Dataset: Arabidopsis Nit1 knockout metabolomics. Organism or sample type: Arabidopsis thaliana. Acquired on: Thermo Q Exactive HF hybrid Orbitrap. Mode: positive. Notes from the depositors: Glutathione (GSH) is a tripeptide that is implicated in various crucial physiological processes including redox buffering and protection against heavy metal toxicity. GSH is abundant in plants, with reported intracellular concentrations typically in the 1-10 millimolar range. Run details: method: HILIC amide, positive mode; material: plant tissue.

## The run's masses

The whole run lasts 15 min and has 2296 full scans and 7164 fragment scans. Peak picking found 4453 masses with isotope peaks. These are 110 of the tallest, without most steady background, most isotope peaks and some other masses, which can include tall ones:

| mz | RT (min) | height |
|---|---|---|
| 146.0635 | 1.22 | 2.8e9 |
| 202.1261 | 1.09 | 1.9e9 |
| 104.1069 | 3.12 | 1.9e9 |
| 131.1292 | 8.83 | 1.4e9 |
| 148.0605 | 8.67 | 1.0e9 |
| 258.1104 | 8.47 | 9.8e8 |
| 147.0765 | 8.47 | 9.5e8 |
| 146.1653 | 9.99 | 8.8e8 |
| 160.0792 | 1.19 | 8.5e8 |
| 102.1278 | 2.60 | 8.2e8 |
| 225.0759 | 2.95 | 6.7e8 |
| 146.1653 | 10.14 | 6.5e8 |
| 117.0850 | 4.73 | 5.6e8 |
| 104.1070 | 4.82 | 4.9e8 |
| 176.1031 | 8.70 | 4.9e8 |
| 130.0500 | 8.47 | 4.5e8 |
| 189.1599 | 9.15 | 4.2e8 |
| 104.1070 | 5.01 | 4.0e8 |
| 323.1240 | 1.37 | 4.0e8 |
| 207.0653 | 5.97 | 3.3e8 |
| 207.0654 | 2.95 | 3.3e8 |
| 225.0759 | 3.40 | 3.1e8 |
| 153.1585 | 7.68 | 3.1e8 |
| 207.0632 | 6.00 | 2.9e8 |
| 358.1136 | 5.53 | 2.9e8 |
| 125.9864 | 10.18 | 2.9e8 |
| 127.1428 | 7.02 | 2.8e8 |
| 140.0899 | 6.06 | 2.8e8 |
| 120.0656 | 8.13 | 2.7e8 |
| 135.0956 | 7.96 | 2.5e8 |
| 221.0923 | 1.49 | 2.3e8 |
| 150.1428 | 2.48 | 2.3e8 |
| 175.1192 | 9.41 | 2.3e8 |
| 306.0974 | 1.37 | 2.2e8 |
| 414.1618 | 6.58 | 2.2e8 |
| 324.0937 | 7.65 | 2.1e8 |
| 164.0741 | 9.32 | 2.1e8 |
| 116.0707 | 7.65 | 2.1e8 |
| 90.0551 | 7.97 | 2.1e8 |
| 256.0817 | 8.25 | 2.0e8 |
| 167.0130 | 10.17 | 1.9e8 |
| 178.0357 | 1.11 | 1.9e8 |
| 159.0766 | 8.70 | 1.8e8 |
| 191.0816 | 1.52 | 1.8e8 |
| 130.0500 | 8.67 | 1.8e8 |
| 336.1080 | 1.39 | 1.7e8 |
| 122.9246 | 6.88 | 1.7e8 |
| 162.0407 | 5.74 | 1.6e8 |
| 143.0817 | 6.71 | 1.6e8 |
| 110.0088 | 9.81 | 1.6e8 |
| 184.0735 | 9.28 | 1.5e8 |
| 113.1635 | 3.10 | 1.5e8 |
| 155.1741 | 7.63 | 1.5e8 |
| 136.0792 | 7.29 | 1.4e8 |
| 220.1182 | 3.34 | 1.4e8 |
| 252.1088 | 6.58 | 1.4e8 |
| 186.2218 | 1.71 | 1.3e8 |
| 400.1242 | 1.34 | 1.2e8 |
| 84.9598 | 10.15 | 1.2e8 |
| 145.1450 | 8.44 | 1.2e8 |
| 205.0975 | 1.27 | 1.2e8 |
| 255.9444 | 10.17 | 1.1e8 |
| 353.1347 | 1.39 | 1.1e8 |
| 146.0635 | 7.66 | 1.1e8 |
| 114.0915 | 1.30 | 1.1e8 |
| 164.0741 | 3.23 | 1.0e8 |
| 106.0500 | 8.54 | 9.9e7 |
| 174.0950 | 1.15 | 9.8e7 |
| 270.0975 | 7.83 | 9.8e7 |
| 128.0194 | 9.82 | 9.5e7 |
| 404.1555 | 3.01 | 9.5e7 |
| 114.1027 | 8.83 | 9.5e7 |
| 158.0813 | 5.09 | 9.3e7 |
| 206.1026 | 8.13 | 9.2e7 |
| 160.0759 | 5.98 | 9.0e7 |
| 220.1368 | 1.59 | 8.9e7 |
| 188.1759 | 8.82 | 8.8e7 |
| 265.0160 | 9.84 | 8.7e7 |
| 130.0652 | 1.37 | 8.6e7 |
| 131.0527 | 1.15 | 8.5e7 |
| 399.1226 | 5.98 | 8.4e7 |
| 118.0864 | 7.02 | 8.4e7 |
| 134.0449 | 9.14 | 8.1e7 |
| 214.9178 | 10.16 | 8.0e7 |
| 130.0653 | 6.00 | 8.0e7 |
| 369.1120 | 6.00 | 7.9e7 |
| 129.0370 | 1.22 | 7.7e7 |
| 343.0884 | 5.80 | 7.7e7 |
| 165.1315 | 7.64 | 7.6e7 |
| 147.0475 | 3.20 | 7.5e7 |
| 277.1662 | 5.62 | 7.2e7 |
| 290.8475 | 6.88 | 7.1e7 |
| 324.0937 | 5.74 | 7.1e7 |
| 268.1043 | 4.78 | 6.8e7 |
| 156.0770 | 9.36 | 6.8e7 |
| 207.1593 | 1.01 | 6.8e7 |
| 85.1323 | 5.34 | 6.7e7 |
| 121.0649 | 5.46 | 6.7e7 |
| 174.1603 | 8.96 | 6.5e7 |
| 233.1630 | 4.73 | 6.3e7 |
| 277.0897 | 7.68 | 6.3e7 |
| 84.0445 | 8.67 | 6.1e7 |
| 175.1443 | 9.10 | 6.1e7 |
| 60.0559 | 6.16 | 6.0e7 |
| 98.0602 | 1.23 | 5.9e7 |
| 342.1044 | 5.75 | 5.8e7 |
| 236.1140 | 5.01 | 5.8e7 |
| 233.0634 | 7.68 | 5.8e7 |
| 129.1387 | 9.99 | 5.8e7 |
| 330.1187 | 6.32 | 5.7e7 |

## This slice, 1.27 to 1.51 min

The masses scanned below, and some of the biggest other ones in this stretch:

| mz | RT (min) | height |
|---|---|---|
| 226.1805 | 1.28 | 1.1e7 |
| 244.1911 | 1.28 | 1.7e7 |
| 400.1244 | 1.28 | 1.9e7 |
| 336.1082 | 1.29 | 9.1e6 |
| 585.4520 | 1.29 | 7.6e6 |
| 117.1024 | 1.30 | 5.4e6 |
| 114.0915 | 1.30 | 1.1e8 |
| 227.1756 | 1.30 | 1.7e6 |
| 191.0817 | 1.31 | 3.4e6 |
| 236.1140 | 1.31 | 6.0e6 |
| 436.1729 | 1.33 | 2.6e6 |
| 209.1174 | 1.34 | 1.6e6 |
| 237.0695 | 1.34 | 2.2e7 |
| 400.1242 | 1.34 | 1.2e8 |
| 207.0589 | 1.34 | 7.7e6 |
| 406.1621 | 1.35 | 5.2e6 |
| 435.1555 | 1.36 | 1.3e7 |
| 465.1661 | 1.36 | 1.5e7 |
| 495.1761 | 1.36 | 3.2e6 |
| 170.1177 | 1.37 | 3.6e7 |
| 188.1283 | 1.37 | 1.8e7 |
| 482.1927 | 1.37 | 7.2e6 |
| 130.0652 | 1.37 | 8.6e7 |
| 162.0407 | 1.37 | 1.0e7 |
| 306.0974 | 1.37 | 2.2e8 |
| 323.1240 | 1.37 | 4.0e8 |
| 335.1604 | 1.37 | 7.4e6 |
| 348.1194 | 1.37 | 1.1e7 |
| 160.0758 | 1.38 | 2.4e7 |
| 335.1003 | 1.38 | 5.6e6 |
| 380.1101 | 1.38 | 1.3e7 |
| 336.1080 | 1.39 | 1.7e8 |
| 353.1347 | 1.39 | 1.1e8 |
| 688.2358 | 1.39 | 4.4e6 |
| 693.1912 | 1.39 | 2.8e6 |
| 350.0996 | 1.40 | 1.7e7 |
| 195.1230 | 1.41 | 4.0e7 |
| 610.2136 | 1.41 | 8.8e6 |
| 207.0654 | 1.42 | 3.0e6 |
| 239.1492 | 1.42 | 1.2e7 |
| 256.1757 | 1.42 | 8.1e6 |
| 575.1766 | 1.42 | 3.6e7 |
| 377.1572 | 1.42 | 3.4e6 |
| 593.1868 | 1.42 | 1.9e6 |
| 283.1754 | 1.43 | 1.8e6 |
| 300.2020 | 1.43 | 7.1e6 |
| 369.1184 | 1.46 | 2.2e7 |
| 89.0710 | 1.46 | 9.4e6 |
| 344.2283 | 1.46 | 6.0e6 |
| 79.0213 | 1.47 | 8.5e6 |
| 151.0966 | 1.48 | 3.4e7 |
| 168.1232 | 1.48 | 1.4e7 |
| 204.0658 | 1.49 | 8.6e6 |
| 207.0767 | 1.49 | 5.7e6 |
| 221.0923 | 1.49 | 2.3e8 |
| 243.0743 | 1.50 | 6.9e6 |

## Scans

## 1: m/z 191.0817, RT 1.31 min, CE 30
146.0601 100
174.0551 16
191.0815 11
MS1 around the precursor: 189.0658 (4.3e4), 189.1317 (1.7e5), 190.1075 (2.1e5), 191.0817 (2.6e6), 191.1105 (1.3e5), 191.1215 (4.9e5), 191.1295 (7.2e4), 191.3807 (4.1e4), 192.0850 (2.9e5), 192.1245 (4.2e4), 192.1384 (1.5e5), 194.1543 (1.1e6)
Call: Ion C10H11N2O2+, likely [M+H]+ of C10H10N2O2; structure open. Estimated probability 0.85.
Peaks: m/z 191.0815 precursor; m/z 174.0551 C10H8NO2+ (loss of NH3); m/z 146.0601 C9H8NO+ (loss of CH3NO)

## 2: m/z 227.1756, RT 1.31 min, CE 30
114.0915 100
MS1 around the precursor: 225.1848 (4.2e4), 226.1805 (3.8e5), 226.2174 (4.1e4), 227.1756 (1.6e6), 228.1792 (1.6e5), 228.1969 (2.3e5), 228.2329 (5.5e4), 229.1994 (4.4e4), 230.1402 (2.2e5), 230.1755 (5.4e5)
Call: Ion formula C12H23N2O2+; adduct and structure open. A better scan would help confirm this. Estimated probability 0.93.
Peaks: m/z 114.0915 C6H12NO+

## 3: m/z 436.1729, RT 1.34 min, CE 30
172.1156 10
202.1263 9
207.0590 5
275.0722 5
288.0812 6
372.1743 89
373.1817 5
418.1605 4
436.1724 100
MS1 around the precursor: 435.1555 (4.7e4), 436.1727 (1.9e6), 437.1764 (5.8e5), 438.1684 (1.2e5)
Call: Formula candidates: C21H30N3O3S2+, score 0.45.

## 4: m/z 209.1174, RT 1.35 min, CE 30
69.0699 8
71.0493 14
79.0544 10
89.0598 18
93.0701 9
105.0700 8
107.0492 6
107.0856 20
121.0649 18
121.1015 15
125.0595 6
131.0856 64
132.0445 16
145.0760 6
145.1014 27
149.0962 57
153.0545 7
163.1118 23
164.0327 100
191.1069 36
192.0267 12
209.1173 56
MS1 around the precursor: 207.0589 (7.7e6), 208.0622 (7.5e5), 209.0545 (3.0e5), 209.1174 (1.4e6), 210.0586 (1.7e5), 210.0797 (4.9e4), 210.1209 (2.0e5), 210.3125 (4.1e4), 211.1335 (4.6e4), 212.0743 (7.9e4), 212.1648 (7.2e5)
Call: Ion formula C12H17O3+; adduct and structure open. Estimated probability 1.00.
Peaks: m/z 209.1173 precursor; m/z 191.1069 C12H15O2+ (loss of H2O); m/z 163.1118 C11H15O+ (loss of CH2O2); m/z 153.0545 C8H9O3+ (loss of C4H8); m/z 149.0962 C10H13O+ (loss of C2H4O2); m/z 145.1014 C11H13+ (loss of CH2O2 + H2O); m/z 131.0856 C10H11+ (loss of C2H6O3); m/z 125.0595 C7H9O2+ (loss of C5H8O); m/z 121.1015 C9H13+ (loss of C3H4O3); m/z 121.0649 C8H9O+ (loss of C4H8O2); m/z 107.0856 C8H11+; m/z 107.0492 C7H7O+; m/z 105.0700 C8H9+; m/z 93.0701 C7H9+; m/z 79.0544 C6H7+; m/z 71.0493 C4H7O+; m/z 69.0699 C5H9+

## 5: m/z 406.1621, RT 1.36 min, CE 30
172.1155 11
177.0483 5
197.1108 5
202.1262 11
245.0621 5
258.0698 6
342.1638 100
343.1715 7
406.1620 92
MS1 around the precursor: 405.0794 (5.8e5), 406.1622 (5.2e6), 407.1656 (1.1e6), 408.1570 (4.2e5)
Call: Ion C20H28N3O2S2+, likely [M+H]+ of C20H27N3O2S2; structure open. Estimated probability 0.90. Likely class: Indoles and derivatives.
Peaks: m/z 406.1620 precursor; m/z 342.1638 C19H24N3OS+ (loss of CH4OS); m/z 258.0698 C13H12N3OS+; m/z 202.1262 C10H20NOS+; m/z 197.1108 C10H17N2S+; m/z 177.0483 C9H9N2S+; m/z 172.1155 C9H18NS+

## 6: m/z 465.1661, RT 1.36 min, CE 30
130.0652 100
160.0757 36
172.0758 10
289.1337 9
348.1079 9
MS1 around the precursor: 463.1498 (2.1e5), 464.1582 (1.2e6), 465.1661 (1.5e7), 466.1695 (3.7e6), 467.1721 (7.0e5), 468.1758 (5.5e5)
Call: Ion formula probably C25H25N2O7+. Estimated probability 0.66.
Peaks: m/z 348.1079 C17H18NO7+; m/z 289.1337 C19H17N2O+; m/z 172.0758 C11H10NO+; m/z 160.0757 C10H10NO+; m/z 130.0652 C9H8N+

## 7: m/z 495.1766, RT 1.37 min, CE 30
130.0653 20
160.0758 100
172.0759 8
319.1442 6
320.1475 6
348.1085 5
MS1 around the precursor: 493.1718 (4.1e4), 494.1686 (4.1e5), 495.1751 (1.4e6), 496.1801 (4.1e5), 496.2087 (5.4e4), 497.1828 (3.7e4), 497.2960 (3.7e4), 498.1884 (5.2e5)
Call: Ion formula probably C26H27N2O8+. Estimated probability 0.51.
Peaks: m/z 348.1085 C17H18NO7+; m/z 319.1442 C20H19N2O2+; m/z 172.0759 C11H10NO+; m/z 160.0758 C10H10NO+; m/z 130.0653 C9H8N+

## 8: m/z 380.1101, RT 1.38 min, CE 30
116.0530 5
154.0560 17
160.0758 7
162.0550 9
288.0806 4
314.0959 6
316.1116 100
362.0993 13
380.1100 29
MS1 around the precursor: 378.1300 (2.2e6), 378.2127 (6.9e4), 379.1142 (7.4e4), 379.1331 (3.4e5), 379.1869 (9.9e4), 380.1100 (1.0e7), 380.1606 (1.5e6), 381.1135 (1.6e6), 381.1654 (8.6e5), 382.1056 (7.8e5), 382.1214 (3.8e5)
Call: Ion C17H22N3O3S2+, likely [M+H]+ of C17H21N3O3S2; structure open. Estimated probability 0.83.
Peaks: m/z 380.1100 precursor; m/z 362.0993 C17H20N3O2S2+ (loss of H2O); m/z 316.1116 C16H18N3O2S+ (loss of CH4OS); m/z 314.0959 C16H16N3O2S+; m/z 288.0806 C14H14N3O2S+ (loss of C3H8OS); m/z 162.0550 C9H8NO2+; m/z 160.0758 C10H10NO+; m/z 154.0560 C7H10N2S+•; m/z 116.0530 C5H10NS+

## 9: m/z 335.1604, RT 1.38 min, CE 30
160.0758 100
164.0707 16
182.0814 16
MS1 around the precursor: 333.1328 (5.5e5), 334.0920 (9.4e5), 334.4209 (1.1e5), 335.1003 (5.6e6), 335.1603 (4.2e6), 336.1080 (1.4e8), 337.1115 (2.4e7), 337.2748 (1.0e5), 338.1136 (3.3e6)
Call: Ion formula probably C17H23N2O5+. Estimated probability 0.84. The spectrum may be mixed.
Peaks: m/z 182.0814 C9H12NO3+; m/z 164.0707 C9H10NO2+; m/z 160.0758 C10H10NO+

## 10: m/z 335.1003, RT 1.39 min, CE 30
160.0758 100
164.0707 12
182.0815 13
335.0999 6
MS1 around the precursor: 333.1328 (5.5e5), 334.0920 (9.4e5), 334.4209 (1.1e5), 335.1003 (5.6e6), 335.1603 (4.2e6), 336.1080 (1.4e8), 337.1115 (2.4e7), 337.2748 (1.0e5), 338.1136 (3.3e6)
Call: Formula candidates: C12H20N2O7P+, score 0.33.

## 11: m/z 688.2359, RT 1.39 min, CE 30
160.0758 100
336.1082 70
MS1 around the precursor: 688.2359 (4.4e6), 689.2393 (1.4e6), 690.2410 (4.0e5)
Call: Ion formula C32H38N3O14+; adduct and structure open. This ion alone may not settle the call. Estimated probability 0.97.
Peaks: m/z 336.1082 C16H18NO7+; m/z 160.0758 C10H10NO+

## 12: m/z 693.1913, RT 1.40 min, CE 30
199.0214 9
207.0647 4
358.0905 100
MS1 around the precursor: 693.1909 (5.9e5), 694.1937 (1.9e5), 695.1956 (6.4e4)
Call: Ion C32H34N2NaO14+, likely [2M+Na]+ of C16H17NO7; structure open. Estimated probability 0.76. Likely class: Organooxygen compounds. This ion alone may not settle the call.
Peaks: m/z 358.0905 C16H17NNaO7+; m/z 207.0647 C11H11O4+; m/z 199.0214 C6H8NaO6+

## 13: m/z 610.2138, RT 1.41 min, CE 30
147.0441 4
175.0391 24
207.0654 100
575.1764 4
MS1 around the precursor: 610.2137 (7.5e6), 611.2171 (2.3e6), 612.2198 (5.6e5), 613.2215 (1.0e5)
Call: [M+NH4]+ of C28H32O14: Disinapoyl Hexoside, COc1cc(C=CC(=O)OC2OC(CO)C(O)C(O)C2OC(=O)C=Cc2cc(OC)c(O)c(OC)c2)cc(OC)c1O, or an isomer much like it. Estimated probability 0.96. Likely class: Cinnamic acids and derivatives.
Peaks: m/z 575.1764 C28H31O13+ (loss of H2O + NH3); m/z 207.0654 C11H11O4+; m/z 175.0391 C10H7O3+; m/z 147.0441 C9H7O2+
Ranked candidates for C28H32O14 [M+NH4]+: Disinapoyl Hexoside, COc1cc(C=CC(=O)OC2OC(CO)C(O)C(O)C2OC(=O)C=Cc2cc(OC)c(O)c(OC)c2)cc(OC)c1O: 0.25; COc1cc(C=CC(=O)OC2OC(CO)C(O)C(OC(=O)C=Cc3cc(OC)c(O)c(OC)c3)C2O)cc(OC)c1O: 0.17; COc1cc(C=CC(=O)OCC2OC(O)C(O)C(OC(=O)C=Cc3cc(OC)c(O)c(OC)c3)C2O)cc(OC)c1O (in silico): 0.04; COc1cc(C=CC(=O)OCC2OC(OC(=O)C=Cc3cc(OC)c(O)c(OC)c3)C(O)C(O)C2O)cc(OC)c1O: 0.03; none of these: 0.51

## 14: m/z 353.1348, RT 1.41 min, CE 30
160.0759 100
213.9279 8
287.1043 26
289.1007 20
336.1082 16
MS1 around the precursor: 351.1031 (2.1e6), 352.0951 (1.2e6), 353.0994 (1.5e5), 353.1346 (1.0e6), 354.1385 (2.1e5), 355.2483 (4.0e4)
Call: Elutes with scan 12, and the two masses fit one molecule, C16H17NO7, as [2M+Na]+ there and [M+NH4]+ here. That would make the ion C16H21N2O7+.
Peaks: m/z 336.1082 C16H18NO7+ (loss of NH3); m/z 160.0759 C10H10NO+

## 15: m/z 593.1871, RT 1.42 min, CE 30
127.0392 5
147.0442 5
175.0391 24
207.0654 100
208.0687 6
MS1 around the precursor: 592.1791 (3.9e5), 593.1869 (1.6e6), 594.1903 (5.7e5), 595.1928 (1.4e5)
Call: Elutes with scan 13, and together they fit one molecule, C28H32O14, as [M+NH4]+ there and [M+H]+ here. [M+H]+ of C28H32O14; a weak lead is Disinapoyl Hexoside, COc1cc(C=CC(=O)OC2OC(CO)C(O)C(O)C2OC(=O)C=Cc2cc(OC)c(O)c(OC)c2)cc(OC)c1O or something close to it. Estimated probability 0.54. Likely class: Cinnamic acids and derivatives.
Peaks: m/z 207.0654 C11H11O4+; m/z 175.0391 C10H7O3+; m/z 147.0442 C9H7O2+; m/z 127.0392 C6H7O3+

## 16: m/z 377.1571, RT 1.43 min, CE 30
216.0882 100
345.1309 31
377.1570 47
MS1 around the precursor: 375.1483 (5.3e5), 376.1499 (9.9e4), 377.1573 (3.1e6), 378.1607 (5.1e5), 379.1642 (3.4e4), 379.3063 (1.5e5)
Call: [M+H]+ of C16H20N6O5, probably COC(=O)NC(CCc1c(C)nc2n(C)c3nc[nH]c3c(=O)n12)C(=O)OC. Estimated probability 0.74.
Peaks: m/z 377.1570 precursor; m/z 345.1309 C15H17N6O4+ (loss of CH4O); m/z 216.0882 C10H10N5O+ (*Cc1c(C)nc2n(C)c3nc[nH]c3c(=O)n12)
Ranked candidates for C16H20N6O5 [M+H]+: COC(=O)NC(CCc1c(C)nc2n(C)c3nc[nH]c3c(=O)n12)C(=O)OC: 0.74; none of these: 0.26

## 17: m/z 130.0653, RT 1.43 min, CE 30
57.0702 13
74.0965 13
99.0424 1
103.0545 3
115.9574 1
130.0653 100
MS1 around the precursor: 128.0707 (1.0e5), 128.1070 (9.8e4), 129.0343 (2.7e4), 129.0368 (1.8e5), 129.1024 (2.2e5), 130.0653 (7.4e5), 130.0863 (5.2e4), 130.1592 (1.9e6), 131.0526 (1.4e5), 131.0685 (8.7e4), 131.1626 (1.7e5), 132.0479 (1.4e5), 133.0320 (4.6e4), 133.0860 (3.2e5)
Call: Ion formula probably C9H8N+. The spectrum may be mixed.

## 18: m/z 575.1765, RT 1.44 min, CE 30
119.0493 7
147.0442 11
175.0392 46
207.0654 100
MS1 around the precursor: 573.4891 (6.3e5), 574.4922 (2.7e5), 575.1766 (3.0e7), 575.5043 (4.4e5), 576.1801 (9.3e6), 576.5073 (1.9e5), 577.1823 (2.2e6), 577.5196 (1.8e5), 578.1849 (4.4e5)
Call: Elutes with scan 13, and the two masses fit one molecule, C28H32O14, as [M+NH4]+ there and [M+H-H2O]+ here. The ion is then C28H31O13+.
Peaks: m/z 207.0654 C11H11O4+; m/z 175.0392 C10H7O3+; m/z 147.0442 C9H7O2+; m/z 119.0493 C8H7O+

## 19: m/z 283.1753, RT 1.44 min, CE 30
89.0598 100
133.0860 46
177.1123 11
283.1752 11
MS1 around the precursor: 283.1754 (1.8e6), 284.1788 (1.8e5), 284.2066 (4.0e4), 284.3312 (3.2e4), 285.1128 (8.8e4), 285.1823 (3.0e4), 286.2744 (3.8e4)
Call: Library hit: Hexaethylene glycol; C12H26O7; [M+H]+; C(COCCOCCOCCOCCO)OCCO. (Organic oxygen compounds / Organooxygen compounds).
Peaks: m/z 283.1752 precursor; m/z 177.1123 C8H17O4+ (*CCOCCOCCOCCO); m/z 133.0860 C6H13O3+ (*CCOCCOCCO); m/z 89.0598 C4H9O2+ (*CCOCCO)

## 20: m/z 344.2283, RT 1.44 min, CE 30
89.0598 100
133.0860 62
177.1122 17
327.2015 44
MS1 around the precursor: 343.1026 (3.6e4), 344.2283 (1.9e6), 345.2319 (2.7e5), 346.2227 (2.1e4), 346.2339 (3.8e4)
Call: [M+NH4]+ of C14H30O8: heptaethylene glycol, OCCOCCOCCOCCOCCOCCOCCO. Estimated probability 0.96. Likely class: Organooxygen compounds.
Peaks: m/z 327.2015 C14H31O8+ (loss of NH3); m/z 177.1122 C8H17O4+ (*CCOCCOCCOCCO); m/z 133.0860 C6H13O3+ (*CCOCCOCCO); m/z 89.0598 C4H9O2+ (*CCOCCO)
Ranked candidates for C14H30O8 [M+NH4]+: heptaethylene glycol, OCCOCCOCCOCCOCCOCCOCCO: 0.96; none of these: 0.04

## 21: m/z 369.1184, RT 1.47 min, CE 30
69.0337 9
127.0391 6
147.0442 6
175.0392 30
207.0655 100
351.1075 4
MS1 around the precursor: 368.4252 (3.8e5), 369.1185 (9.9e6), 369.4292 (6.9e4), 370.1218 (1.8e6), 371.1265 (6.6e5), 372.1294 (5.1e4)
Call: Ion formula C17H21O9+; adduct and structure open. Estimated probability 1.00. Likely class: Cinnamic acids and derivatives.
Peaks: m/z 351.1075 C17H19O8+ (loss of H2O); m/z 207.0655 C11H11O4+; m/z 175.0392 C10H7O3+; m/z 147.0442 C9H7O2+; m/z 127.0391 C6H7O3+; m/z 69.0337 C4H5O+

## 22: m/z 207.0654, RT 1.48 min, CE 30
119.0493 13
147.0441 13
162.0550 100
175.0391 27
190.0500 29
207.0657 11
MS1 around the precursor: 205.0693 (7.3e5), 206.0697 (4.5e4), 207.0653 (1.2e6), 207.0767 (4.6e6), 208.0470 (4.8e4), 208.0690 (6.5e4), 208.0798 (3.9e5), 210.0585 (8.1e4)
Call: Ion formula C11H11O4+; adduct and structure open. May be an in-source fragment. Much of the strong signal is not assigned to this ion. The spectrum may be mixed.

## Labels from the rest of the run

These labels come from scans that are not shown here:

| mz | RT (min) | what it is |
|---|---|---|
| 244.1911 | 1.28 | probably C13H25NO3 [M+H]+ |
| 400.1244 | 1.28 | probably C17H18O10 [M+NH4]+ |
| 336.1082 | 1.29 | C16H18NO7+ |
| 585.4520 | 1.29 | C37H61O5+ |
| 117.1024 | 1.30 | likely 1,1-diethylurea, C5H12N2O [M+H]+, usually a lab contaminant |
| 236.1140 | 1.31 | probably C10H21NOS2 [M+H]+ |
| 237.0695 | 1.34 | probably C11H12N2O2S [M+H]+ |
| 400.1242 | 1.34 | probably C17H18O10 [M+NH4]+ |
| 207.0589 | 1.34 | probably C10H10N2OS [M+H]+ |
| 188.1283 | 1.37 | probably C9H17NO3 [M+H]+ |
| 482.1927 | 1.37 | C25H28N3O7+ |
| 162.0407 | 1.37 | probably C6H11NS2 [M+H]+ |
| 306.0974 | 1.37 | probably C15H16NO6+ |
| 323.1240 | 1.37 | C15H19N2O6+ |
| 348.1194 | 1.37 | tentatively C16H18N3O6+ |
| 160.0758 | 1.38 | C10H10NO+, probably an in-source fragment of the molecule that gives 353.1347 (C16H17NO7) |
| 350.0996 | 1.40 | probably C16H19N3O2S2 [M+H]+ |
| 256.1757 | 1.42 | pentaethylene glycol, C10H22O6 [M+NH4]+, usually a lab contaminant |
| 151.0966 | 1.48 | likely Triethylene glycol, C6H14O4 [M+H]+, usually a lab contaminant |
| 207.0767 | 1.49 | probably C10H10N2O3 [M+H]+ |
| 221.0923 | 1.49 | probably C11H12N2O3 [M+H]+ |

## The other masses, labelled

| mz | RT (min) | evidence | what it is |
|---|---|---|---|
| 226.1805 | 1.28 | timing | probably [M+H-H2O]+ of the molecule that gives 244.1911 (C13H25NO3) |
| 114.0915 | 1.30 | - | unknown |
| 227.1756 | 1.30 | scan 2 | probably C12H23N2O2+ |
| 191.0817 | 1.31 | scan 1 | probably C10H10N2O2 [M+H]+ |
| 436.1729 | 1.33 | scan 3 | unknown |
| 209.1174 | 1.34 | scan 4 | C12H17O3+ |
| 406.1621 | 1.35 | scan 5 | probably C20H27N3O2S2 [M+H]+ |
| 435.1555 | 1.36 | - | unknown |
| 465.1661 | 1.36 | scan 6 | tentatively C25H25N2O7+ |
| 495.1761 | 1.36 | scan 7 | tentatively C26H27N2O8+ |
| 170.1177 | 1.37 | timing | probably [M+H-H2O]+ of the molecule that gives 188.1283 (C9H17NO3) |
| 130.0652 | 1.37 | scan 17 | tentatively C9H8N+ (the spectrum may be mixed) |
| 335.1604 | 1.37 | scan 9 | tentatively C17H23N2O5+ (the spectrum may be mixed) |
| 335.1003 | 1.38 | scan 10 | unknown |
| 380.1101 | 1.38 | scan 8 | probably C17H21N3O3S2 [M+H]+ |
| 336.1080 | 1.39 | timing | probably [M+H]+ of the molecule that gives 353.1347 (C16H17NO7) |
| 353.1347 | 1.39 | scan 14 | probably C16H17NO7 [M+NH4]+ |
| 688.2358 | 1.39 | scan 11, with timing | probably [2M+NH4]+ of the molecule that gives 353.1347 (C16H17NO7) |
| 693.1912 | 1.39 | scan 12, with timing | probably [2M+Na]+ of the molecule that gives 353.1347 (C16H17NO7) |
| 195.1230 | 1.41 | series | probably a PEG-type polymer or detergent, in a series 44.026 Da apart in neutral mass |
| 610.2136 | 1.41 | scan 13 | Disinapoyl Hexoside or an isomer, C28H32O14 [M+NH4]+ |
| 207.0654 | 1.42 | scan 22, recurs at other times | probably C11H11O4+ (the spectrum may be mixed) (perhaps background, or a peak's tail) |
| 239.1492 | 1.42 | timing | probably [M+H]+ of the molecule that gives 256.1757 (pentaethylene glycol), usually a lab contaminant |
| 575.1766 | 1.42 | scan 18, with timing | probably [M+H-H2O]+ of the molecule that gives 610.2136 (Disinapoyl Hexoside or an isomer) |
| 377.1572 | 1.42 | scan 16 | likely COC(=O)NC(CCc1c(C)nc2n(C)c3nc[nH]c3c(=O)n12)C(=O)OC, C16H20N6O5 [M+H]+ |
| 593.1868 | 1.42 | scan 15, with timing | probably [M+H]+ of the molecule that gives 610.2136 (Disinapoyl Hexoside or an isomer) |
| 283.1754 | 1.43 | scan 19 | putatively Hexaethylene glycol, C12H26O7 [M+H]+, usually a lab contaminant |
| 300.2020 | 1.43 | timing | probably [M+NH4]+ of the molecule that gives 283.1754 (putatively Hexaethylene glycol), usually a lab contaminant |
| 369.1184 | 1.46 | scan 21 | C17H21O9+ |
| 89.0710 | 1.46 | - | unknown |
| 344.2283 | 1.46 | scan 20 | heptaethylene glycol, C14H30O8 [M+NH4]+, usually a lab contaminant |
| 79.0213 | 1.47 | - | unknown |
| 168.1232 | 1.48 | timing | probably [M+NH4]+ of the molecule that gives 151.0966 (likely Triethylene glycol), usually a lab contaminant |
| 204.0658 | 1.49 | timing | probably [M+H-NH3]+ of the molecule that gives 221.0923 (C11H12N2O3) |
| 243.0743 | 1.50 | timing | probably [M+Na]+ of the molecule that gives 221.0923 (C11H12N2O3) |

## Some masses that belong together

- At 1.28 min, 2 masses probably come from one molecule, C13H25NO3: 244.1911 [M+H]+ and 226.1805 [M+H-H2O]+.
- At 1.37 min, 2 masses probably come from one molecule, C9H17NO3: 188.1283 [M+H]+ and 170.1177 [M+H-H2O]+.
- At 1.39 min, 5 masses probably come from one molecule, C16H17NO7: 353.1347 [M+NH4]+, 336.1080 [M+H]+, 693.1912 [2M+Na]+, 688.2358 [2M+NH4]+ and 160.0758 fragment.
- At 1.41 min, 3 masses probably come from one molecule, Disinapoyl Hexoside or an isomer (C28H32O14): 610.2136 [M+NH4]+, 593.1868 [M+H]+ and 575.1766 [M+H-H2O]+.
- At 1.42 min, 2 masses probably come from one molecule, pentaethylene glycol (C10H22O6), usually a lab contaminant: 256.1757 [M+NH4]+ and 239.1492 [M+H]+.
- At 1.43 min, 2 masses probably come from one molecule, putatively Hexaethylene glycol (C12H26O7), usually a lab contaminant: 283.1754 [M+H]+ and 300.2020 [M+NH4]+.
- At 1.48 min, 2 masses probably come from one molecule, likely Triethylene glycol (C6H14O4), usually a lab contaminant: 151.0966 [M+H]+ and 168.1232 [M+NH4]+.
- At 1.49 min, 3 masses probably come from one molecule, C11H12N2O3: 221.0923 [M+H]+, 243.0743 [M+Na]+ and 204.0658 [M+H-NH3]+.